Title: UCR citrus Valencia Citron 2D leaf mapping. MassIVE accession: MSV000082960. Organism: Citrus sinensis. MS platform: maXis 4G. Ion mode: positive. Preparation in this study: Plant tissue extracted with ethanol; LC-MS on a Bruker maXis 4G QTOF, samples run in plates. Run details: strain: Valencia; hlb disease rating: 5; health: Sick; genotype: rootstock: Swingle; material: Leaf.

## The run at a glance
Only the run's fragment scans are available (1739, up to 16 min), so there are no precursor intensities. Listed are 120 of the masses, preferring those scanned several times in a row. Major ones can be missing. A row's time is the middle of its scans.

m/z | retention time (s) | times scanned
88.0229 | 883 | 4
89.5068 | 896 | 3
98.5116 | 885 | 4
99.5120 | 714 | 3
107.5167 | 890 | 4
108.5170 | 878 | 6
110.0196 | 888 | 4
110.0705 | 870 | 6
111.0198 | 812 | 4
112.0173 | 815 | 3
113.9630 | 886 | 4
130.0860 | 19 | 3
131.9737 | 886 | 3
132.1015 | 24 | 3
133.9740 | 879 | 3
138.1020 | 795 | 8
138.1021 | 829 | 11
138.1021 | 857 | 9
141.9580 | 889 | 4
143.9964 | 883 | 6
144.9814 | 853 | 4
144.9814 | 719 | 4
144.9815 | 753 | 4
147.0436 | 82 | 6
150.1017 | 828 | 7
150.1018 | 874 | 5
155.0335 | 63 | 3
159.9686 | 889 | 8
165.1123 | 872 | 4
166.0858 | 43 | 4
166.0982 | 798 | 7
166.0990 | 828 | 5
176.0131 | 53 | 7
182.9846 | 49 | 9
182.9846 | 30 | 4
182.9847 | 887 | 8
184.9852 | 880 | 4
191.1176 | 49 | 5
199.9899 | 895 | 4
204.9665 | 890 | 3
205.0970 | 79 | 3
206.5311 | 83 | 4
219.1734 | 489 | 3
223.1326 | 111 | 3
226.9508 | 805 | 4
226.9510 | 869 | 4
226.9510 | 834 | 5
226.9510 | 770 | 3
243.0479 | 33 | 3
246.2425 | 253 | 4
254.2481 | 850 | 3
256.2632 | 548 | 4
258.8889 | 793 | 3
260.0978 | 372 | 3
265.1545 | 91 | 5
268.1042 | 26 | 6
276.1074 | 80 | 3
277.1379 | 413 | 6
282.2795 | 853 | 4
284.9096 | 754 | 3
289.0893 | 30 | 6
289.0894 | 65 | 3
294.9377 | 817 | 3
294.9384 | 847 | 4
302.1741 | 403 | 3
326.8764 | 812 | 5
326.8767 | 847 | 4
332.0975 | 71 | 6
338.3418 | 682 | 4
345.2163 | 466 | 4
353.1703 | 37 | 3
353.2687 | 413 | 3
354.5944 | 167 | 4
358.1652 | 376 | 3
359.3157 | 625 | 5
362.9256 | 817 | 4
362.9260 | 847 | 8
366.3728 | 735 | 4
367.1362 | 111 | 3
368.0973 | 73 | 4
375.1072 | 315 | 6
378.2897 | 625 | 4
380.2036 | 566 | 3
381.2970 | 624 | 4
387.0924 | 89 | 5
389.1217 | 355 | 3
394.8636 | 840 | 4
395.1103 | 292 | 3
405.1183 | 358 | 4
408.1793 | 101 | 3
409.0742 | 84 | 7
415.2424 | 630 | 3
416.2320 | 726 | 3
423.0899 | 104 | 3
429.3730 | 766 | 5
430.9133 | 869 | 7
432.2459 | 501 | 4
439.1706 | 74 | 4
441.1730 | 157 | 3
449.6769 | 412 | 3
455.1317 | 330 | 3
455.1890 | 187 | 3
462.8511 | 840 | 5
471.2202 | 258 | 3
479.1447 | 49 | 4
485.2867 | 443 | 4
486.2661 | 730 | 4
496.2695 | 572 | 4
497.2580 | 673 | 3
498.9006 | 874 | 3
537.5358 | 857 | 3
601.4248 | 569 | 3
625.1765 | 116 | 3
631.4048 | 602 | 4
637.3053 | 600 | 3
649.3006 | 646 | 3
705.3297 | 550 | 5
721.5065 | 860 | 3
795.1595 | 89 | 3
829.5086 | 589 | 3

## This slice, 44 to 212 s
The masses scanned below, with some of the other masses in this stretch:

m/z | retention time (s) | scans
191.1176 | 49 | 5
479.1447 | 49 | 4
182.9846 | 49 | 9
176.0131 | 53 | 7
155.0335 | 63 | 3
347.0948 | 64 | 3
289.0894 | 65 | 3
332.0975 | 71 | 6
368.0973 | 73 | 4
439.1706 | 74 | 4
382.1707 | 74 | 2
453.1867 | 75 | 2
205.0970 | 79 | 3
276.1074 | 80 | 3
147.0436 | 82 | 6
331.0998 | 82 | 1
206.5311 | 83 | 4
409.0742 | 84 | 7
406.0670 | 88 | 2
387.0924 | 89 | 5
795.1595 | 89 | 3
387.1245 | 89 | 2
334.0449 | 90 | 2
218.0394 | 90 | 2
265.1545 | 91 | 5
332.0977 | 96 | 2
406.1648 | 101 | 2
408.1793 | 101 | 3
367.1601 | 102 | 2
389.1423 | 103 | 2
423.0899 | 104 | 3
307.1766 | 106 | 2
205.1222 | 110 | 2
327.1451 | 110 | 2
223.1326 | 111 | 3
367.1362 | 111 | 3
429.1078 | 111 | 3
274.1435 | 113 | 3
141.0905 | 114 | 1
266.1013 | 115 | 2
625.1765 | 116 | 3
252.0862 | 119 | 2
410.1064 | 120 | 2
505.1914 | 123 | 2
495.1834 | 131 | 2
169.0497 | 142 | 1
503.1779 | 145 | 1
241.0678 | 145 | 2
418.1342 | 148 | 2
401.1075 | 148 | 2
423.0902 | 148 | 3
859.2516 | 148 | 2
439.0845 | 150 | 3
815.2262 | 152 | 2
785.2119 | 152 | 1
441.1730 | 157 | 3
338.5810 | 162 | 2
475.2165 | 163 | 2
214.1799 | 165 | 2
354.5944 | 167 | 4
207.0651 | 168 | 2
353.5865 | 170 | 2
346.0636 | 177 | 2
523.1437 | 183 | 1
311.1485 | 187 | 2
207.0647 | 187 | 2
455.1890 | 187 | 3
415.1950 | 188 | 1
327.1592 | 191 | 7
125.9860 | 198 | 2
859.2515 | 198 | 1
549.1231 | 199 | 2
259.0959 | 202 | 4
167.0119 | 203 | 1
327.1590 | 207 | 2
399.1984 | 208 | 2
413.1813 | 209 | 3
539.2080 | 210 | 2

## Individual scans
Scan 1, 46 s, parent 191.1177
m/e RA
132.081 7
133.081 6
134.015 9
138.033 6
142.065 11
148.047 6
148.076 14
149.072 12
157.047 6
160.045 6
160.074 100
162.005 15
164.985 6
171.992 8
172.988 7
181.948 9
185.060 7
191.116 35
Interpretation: C11H15N2O+; most likely C11H14N2O as [M+H]+. No structure assigned. Class: Indoles and derivatives.
Fragment ions: 132.081 C9H10N+ | 142.065 C10H8N+ | 148.076 C9H10NO+ | 160.074 C10H10NO+ | 191.116 C11H15N2O+ precursor

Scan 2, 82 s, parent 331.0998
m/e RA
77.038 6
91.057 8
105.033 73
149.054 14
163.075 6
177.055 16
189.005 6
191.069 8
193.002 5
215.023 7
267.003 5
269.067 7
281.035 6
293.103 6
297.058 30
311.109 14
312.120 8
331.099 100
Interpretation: C12H20NaO9+; most likely C12H20O9 as [M+Na]+. No structure assigned. This ion alone may not settle the call.
Fragment ions: 77.038 C6H5+ | 105.033 C7H5O+ | 163.075 C10H11O2+ | 177.055 C10H9O3+ | 331.099 C12H20NaO9+ precursor

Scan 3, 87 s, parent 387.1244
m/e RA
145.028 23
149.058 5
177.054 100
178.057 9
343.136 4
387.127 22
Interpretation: Ion formula probably C15H24NaO10+. This ion alone may not settle the call.
Fragment ions: 145.028 C9H5O2+ | 149.058 C7H10NaO2+ | 177.054 C10H9O3+ | 343.136 C14H24NaO8+ | 387.127 C15H24NaO10+ precursor

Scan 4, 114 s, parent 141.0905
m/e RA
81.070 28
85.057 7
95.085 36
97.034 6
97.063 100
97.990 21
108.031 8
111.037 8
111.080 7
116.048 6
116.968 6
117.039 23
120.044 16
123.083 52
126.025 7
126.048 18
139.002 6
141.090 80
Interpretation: Composition C8H13O2+; not identified further.
Fragment ions: 81.070 C6H9+ | 95.085 C7H11+ | 97.063 C6H9O+ | 111.080 C7H11O+ | 141.090 C8H13O2+ precursor

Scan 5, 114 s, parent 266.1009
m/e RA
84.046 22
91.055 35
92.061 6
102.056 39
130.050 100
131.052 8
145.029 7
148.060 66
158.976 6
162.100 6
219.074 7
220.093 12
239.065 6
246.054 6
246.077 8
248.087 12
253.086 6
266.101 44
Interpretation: Level 3: C13H15NO5 | [M+H]+ | N-Phenylacetylglutamic acid or isomer | C(C(=O)NC(CCC(=O)O)C(=O)O)c1ccccc1. (Organic acids and derivatives > Carboxylic acids and derivatives).
Fragment ions: 84.046 C4H6NO+ | 91.055 C7H7+ | 102.056 C4H8NO2+ | 130.050 C5H8NO3+ | 148.060 C5H10NO4+ | 266.101 C13H16NO5+ precursor

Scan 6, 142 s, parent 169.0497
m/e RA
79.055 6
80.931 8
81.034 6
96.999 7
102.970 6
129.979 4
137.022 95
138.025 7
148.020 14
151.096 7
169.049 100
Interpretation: Composition C8H9O4+; not identified further. May be an in-source fragment.
Fragment ions: 79.055 C6H7+ | 81.034 C5H5O+ | 137.022 C7H5O3+ | 169.049 C8H9O4+ precursor

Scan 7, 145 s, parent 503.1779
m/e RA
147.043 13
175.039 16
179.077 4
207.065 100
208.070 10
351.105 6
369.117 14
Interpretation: C22H31O13+; most likely C22H30O13 as [M+H]+. No structure assigned. Class: Fatty Acyls.
Fragment ions: 147.043 C9H7O2+ | 175.039 C10H7O3+ | 207.065 C11H11O4+ | 351.105 C17H19O8+ | 369.117 C17H21O9+

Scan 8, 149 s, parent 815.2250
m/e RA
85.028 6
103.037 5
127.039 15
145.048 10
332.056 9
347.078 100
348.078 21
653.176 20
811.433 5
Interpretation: C35H43O22+; most likely C35H42O22 as [M+H]+. No structure assigned.
Possible structures for C35H42O22 [M+H]+ (probability): 16% COc1cc(-c2oc3c(OC)c(O)cc(O)c3c(=O)c2OC2OC(COC(=O)CC(C)(O)CC(=O)OC3OC(CO)C(O)C(O)C3O)C(O)C(O)C2O)ccc1O | 84% not listed
Fragment ions: 85.028 C4H5O2+ | 127.039 C6H7O3+ | 145.048 C6H9O4+ | 347.078 C17H15O8+

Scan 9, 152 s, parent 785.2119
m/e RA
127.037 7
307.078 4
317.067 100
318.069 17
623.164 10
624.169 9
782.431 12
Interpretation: C34H41O21+; most likely C34H40O21 as [M+H]+. No structure assigned.
Fragment ions: 307.078 C15H15O7+ | 317.067 C16H13O7+

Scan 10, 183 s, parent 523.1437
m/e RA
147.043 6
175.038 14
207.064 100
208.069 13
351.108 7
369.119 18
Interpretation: C24H27O13+; most likely C24H26O13 as [M+H]+. No structure assigned. Class: Organooxygen compounds.
Fragment ions: 147.043 C9H7O2+ | 175.038 C10H7O3+ | 207.064 C11H11O4+ | 351.108 C17H19O8+ | 369.119 C17H21O9+

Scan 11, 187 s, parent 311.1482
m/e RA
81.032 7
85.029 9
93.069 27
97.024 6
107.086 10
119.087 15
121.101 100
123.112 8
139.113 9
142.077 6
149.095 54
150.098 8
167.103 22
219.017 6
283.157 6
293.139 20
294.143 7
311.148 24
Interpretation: Composition C16H23O6+; not identified further.
Fragment ions: 85.029 C4H5O2+ | 93.069 C7H9+ | 107.086 C8H11+ | 121.101 C9H13+ | 149.095 C10H13O+ | 293.139 C16H21O5+ | 311.148 C16H23O6+ precursor

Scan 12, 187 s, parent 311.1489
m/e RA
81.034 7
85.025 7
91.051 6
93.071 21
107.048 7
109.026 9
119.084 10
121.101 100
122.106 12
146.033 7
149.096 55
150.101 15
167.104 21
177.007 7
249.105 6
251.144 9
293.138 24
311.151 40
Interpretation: Composition C16H23O6+; not identified further. A better scan would help confirm this.
Fragment ions: 81.034 C5H5O+ | 93.071 C7H9+ | 107.048 C7H7O+ | 121.101 C9H13+ | 149.096 C10H13O+ | 293.138 C16H21O5+ | 311.151 C16H23O6+ precursor

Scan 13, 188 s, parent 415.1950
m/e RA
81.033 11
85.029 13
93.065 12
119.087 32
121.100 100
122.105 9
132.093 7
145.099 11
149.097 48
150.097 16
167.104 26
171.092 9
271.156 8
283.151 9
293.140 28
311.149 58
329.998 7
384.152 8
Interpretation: Composition C20H31O9+; not identified further.
Fragment ions: 81.033 C5H5O+ | 85.029 C4H5O2+ | 121.100 C9H13+ | 149.097 C10H13O+ | 271.156 C14H23O5+ | 283.151 C15H23O5+ | 293.140 C16H21O5+ | 311.149 C16H23O6+

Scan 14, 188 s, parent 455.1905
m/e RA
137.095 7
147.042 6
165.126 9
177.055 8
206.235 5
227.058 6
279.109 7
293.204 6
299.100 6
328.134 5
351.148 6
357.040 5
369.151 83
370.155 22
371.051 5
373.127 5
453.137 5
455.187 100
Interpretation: C20H32NaO10+; most likely C20H32O10 as [M+Na]+. No structure assigned. A better scan would help confirm this.
Fragment ions: 137.095 C9H13O+ | 147.042 C7H8NaO2+ | 165.126 C9H18NaO+ | 177.055 C10H9O3+ | 279.109 C11H19O8+ | 299.100 C10H19O10+ | 369.151 C16H26NaO8+ | 455.187 C20H32NaO10+ precursor

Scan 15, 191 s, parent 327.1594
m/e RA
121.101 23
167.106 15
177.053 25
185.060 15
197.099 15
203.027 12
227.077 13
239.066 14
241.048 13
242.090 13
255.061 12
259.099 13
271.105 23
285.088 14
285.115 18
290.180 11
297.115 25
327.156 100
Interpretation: Ion formula probably C20H23O4+. Much of the strong signal is not assigned to this ion.

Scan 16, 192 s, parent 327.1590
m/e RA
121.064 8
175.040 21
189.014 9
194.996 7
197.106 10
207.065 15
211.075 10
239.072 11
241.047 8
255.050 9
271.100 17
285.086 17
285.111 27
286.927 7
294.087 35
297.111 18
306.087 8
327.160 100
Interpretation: Ion formula probably C20H23O4+.

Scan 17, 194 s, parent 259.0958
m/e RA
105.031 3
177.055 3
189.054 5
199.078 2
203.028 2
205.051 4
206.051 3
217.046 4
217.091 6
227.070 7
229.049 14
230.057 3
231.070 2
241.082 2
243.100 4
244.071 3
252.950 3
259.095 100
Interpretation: Composition C15H15O4+; not identified further.
Possible structures for C15H14O4 [M+H]+ (probability): 11% 5-Methoxyseselin, COc1cc2c(c3oc(=O)ccc13)C=CC(C)(C)O2 | 3% Luvangetin, COc1c2c(cc3ccc(=O)oc13)C=CC(C)(C)O2 | 86% not listed
Fragment ions: 177.055 C10H9O3+ | 189.054 C11H9O3+ | 205.051 C11H9O4+ | 227.070 C14H11O3+ | 229.049 C13H9O4+ | 259.095 C15H15O4+ precursor

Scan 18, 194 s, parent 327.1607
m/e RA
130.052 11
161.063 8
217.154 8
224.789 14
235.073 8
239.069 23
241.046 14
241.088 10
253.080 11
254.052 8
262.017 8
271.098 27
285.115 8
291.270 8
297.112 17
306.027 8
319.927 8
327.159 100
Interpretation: Ion formula probably C20H23O4+.

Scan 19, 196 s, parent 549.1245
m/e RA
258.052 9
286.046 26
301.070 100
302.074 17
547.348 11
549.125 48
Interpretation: [M+H]+ of C25H24O14; a weak lead is Luteolin 4'-methyl ether 7-(6''-malonylglucoside), COc1ccc(-c2cc(=O)c3c(O)cc(OC4OC(COC(=O)CC(=O)O)C(O)C(O)C4O)cc3o2)cc1O or something close to it. Class: Flavonoids.
Possible structures (probability): 17% Luteolin 4'-methyl ether 7-(6''-malonylglucoside), COc1ccc(-c2cc(=O)c3c(O)cc(OC4OC(COC(=O)CC(=O)O)C(O)C(O)C4O)cc3o2)cc1O as [M+H]+ | 6% Chrysoeriol 7-O-(6''-malonyl-glucoside), COc1cc(-c2cc(=O)c3c(O)cc(OC4OC(COC(=O)CC(=O)O)C(O)C(O)C4O)cc3o2)ccc1O as [M+H]+ | 5% Peonidin 3-(6''-malonyl-glucoside), COc1cc(-c2[o+]c3cc(O)cc(O)c3cc2OC2OC(COC(=O)CC(=O)O)C(O)C(O)C2O)ccc1O as [M]+ | 72% not listed
Fragment ions: 301.070 C16H13O6+ | 549.125 C25H25O14+ precursor

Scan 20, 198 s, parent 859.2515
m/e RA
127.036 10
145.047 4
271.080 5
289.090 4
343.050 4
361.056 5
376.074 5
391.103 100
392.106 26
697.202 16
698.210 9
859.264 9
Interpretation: C37H47O23+; most likely C37H46O23 as [M+H]+. No structure assigned.
Fragment ions: 271.080 C12H15O7+ | 289.090 C12H17O8+ | 343.050 C10H15O13+ | 361.056 C17H13O9+ | 391.103 C19H19O9+

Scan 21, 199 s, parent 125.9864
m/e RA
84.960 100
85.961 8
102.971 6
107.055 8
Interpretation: Probably not a sample metabolite as such: calcium adduct ion, CaC3H4NO2+. A better scan would help confirm this.

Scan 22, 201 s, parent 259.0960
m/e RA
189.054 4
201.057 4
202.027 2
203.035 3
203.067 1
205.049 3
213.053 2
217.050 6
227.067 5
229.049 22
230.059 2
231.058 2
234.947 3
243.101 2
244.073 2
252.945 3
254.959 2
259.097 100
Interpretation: C15H15O4+; most likely C15H14O4 as [M+H]+. No structure assigned.
Possible structures for C15H14O4 [M+H]+ (probability): 9% Xanthoxyletin, COc1c2c(cc3oc(=O)ccc13)OC(C)(C)C=C2 | 5% 5-Methoxyseselin, COc1cc2c(c3oc(=O)ccc13)C=CC(C)(C)O2 | 4% Alloxanthoxyletin, COc1cc2oc(=O)ccc2c2c1C=CC(C)(C)O2 | 4% 4-methoxy-8,8-dimethylpyrano[2,3-f]chromen-2-one, COc1cc(=O)oc2c3c(ccc12)OC(C)(C)C=C3 | 78% not listed
Fragment ions: 189.054 C11H9O3+ | 203.035 C11H7O4+ | 205.049 C11H9O4+ | 213.053 C13H9O3+ | 217.050 C12H9O4+ | 229.049 C13H9O4+ | 259.097 C15H15O4+ precursor

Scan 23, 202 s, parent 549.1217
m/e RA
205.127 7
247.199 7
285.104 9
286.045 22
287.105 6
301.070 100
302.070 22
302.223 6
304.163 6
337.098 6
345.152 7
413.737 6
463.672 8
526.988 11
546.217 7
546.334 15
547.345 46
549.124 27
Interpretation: Composition C25H25O14+; not identified further.
Possible structures for C25H24O14 [M+H]+ (probability): 20% COc1c(OC2OC(COC(=O)CC(=O)O)C(O)C(O)C2O)cc2oc(-c3ccc(O)cc3)cc(=O)c2c1O | 16% COc1c(OC2OC(COC(=O)CC(=O)O)C(O)C(O)C2O)cc2occ(-c3ccc(O)cc3)c(=O)c2c1O | 7% Chrysoeriol 7-O-(6''-malonyl-glucoside), COc1cc(-c2cc(=O)c3c(O)cc(OC4OC(COC(=O)CC(=O)O)C(O)C(O)C4O)cc3o2)ccc1O | 57% not listed
Fragment ions: 287.105 C20H15O2+ | 301.070 C16H13O6+ | 549.124 C25H25O14+ precursor

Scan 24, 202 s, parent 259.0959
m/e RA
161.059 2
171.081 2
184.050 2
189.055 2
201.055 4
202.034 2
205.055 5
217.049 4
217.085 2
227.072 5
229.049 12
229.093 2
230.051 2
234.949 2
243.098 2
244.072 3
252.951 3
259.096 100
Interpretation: [M+H]+ of C15H14O4; a weak lead is Xanthoxyletin, COc1c2c(cc3oc(=O)ccc13)OC(C)(C)C=C2 or something close to it. Class: Coumarins and derivatives.
Possible structures for C15H14O4 [M+H]+ (probability): 10% Xanthoxyletin, COc1c2c(cc3oc(=O)ccc13)OC(C)(C)C=C2 | 7% 5-Methoxyseselin, COc1cc2c(c3oc(=O)ccc13)C=CC(C)(C)O2 | 4% 6-methoxy-8,8-dimethyl-2H,8H-pyrano[3,2-g]chromen-2-one, COC1=CC(C)(C)Oc2cc3oc(=O)ccc3cc21 | 4% Alloxanthoxyletin, COc1cc2oc(=O)ccc2c2c1C=CC(C)(C)O2 | 3% Luvangetin, COc1c2c(cc3ccc(=O)oc13)C=CC(C)(C)O2 | 72% not listed
Fragment ions: 161.059 C10H9O2+ | 171.081 C12H11O+ | 189.055 C11H9O3+ | 201.055 C12H9O3+ | 217.049 C12H9O4+ | 217.085 C13H13O3+ | 227.072 C14H11O3+ | 229.049 C13H9O4+ | 259.096 C15H15O4+ precursor

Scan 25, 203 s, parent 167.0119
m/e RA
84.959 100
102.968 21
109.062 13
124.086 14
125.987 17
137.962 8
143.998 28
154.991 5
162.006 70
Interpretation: Likely inorganic or metal-containing ion.

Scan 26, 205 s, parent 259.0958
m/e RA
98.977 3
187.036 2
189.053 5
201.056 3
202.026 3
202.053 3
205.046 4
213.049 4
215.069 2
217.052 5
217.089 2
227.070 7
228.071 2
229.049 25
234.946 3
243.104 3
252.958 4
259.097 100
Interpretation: C15H15O4+; most likely C15H14O4 as [M+H]+. No structure assigned.
Possible structures for C15H14O4 [M+H]+ (probability): 10% Xanthoxyletin, COc1c2c(cc3oc(=O)ccc13)OC(C)(C)C=C2 | 6% 5-Methoxyseselin, COc1cc2c(c3oc(=O)ccc13)C=CC(C)(C)O2 | 6% Alloxanthoxyletin, COc1cc2oc(=O)ccc2c2c1C=CC(C)(C)O2 | 78% not listed
Fragment ions: 189.053 C11H9O3+ | 215.069 C13H11O3+ | 227.070 C14H11O3+ | 229.049 C13H9O4+ | 259.097 C15H15O4+ precursor

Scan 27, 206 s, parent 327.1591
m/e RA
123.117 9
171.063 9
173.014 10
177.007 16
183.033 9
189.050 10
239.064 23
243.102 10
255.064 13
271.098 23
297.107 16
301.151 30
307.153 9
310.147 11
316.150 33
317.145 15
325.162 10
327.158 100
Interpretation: Ion formula probably C20H23O4+. Much of the strong signal is not assigned to this ion.

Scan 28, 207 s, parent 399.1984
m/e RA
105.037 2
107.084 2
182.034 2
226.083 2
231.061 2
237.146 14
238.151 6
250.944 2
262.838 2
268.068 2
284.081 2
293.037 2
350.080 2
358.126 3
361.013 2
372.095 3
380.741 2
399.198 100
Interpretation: Ion formula probably C18H32NaO8+.

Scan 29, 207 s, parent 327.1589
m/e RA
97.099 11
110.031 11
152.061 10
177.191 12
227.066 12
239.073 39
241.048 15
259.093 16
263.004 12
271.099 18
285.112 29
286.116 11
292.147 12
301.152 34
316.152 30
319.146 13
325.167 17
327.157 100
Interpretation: Ion formula probably C20H23O4+.

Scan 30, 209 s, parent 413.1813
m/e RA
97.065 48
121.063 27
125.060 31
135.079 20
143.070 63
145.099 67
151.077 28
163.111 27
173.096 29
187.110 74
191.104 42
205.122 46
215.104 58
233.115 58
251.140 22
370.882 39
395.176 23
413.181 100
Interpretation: Ion formula probably C20H29O9+.

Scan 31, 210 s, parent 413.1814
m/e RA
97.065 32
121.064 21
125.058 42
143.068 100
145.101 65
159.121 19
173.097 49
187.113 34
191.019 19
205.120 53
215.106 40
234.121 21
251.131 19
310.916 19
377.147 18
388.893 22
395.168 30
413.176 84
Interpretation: Ion formula probably C20H29O9+.
Fragment ions: 97.065 C6H9O+ | 121.064 C8H9O+ | 125.058 C7H9O2+ | 145.101 C11H13+ | 173.097 C12H13O+ | 187.113 C13H15O+ | 191.019 C6H7O7+ | 205.120 C13H17O2+ | 215.106 C14H15O2+ | 395.168 C20H27O8+ | 413.176 C20H29O9+ precursor

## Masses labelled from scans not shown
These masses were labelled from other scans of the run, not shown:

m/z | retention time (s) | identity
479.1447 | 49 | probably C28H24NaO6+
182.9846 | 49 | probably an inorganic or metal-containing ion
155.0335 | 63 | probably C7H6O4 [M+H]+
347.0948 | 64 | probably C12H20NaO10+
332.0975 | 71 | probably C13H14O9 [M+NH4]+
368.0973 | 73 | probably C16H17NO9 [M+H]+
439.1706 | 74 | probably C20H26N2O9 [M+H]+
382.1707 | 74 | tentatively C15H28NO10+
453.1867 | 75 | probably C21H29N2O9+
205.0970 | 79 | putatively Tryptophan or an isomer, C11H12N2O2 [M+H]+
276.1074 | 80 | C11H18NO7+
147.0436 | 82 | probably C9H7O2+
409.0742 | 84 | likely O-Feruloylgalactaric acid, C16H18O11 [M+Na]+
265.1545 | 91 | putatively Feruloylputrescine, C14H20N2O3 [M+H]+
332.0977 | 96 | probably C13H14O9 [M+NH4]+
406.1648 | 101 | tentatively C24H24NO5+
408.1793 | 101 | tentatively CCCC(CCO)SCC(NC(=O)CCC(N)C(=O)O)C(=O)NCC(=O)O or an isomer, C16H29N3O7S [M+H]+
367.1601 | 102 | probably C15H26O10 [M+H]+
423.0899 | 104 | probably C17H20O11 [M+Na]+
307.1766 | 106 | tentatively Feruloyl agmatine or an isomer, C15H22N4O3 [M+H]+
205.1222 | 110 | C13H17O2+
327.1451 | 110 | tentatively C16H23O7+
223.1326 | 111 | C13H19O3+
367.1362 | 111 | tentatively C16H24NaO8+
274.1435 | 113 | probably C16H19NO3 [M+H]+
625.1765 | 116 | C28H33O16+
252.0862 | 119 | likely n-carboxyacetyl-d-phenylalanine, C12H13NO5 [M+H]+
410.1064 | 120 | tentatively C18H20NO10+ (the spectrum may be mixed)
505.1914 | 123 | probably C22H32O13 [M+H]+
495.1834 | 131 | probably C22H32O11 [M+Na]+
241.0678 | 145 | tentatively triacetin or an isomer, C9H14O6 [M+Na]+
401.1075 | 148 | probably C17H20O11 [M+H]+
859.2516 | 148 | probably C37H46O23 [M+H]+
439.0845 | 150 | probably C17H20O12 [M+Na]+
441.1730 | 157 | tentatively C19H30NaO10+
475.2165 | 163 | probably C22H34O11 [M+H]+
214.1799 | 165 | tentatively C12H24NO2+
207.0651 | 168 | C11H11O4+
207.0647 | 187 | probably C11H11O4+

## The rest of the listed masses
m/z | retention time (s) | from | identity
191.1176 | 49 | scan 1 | probably C11H14N2O [M+H]+
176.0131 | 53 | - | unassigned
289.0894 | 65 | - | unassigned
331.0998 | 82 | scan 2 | probably C12H20O9 [M+Na]+
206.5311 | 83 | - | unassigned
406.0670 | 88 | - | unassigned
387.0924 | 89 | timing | probably [M+H]+ of the molecule that gives 409.0742 (likely O-Feruloylgalactaric acid)
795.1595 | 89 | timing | probably [2M+Na]+ of the molecule that gives 409.0742 (likely O-Feruloylgalactaric acid)
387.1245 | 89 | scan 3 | tentatively C15H24NaO10+
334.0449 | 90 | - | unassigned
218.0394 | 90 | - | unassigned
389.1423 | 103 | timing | probably [M+Na]+ of the molecule that gives 367.1601 (C15H26O10)
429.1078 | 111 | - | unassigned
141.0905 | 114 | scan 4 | C8H13O2+
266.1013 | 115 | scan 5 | tentatively N-Phenylacetylglutamic acid or an isomer, C13H15NO5 [M+H]+
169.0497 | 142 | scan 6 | C8H9O4+
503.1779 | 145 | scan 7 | probably C22H30O13 [M+H]+
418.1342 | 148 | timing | probably [M+NH4]+ of the molecule that gives 401.1075 (C17H20O11)
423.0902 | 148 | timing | probably [M+Na]+ of the molecule that gives 401.1075 (C17H20O11)
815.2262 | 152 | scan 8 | probably C35H42O22 [M+H]+
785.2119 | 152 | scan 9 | probably C34H40O21 [M+H]+
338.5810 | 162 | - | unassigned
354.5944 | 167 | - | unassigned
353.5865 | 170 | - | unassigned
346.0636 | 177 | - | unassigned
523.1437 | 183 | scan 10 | probably C24H26O13 [M+H]+
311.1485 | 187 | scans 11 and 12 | C16H23O6+
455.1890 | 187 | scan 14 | probably C20H32O10 [M+Na]+
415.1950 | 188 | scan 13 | C20H31O9+
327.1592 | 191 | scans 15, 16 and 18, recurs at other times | tentatively C20H23O4+ (the spectrum may be mixed) (perhaps background, or a peak's tail)
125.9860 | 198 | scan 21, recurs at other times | probably a calcium adduct ion (perhaps background, or a peak's tail)
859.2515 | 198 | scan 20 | probably C37H46O23 [M+H]+
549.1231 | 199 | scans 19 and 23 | tentatively Luteolin 4'-methyl ether 7-(6''-malonylglucoside) or an isomer, C25H24O14 [M+H]+
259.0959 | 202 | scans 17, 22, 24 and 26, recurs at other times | tentatively Xanthoxyletin or an isomer, C15H14O4 [M+H]+ (perhaps background, or a peak's tail)
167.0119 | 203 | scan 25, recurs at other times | probably an inorganic or metal-containing ion (perhaps background, or a peak's tail)
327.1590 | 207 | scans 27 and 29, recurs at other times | tentatively C20H23O4+ (the spectrum may be mixed) (perhaps background, or a peak's tail)
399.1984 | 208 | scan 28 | tentatively C18H32NaO8+
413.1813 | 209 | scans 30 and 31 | tentatively C20H29O9+
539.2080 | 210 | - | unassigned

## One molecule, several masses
- At 84 s, 3 masses probably come from one molecule, likely O-Feruloylgalactaric acid (C16H18O11): 409.0742 [M+Na]+, 387.0924 [M+H]+ and 795.1595 [2M+Na]+.
- At 102 s, 2 masses probably come from one molecule, C15H26O10: 367.1601 [M+H]+ and 389.1423 [M+Na]+.
- At 148 s, 3 masses probably come from one molecule, C17H20O11: 401.1075 [M+H]+, 423.0902 [M+Na]+ and 418.1342 [M+NH4]+.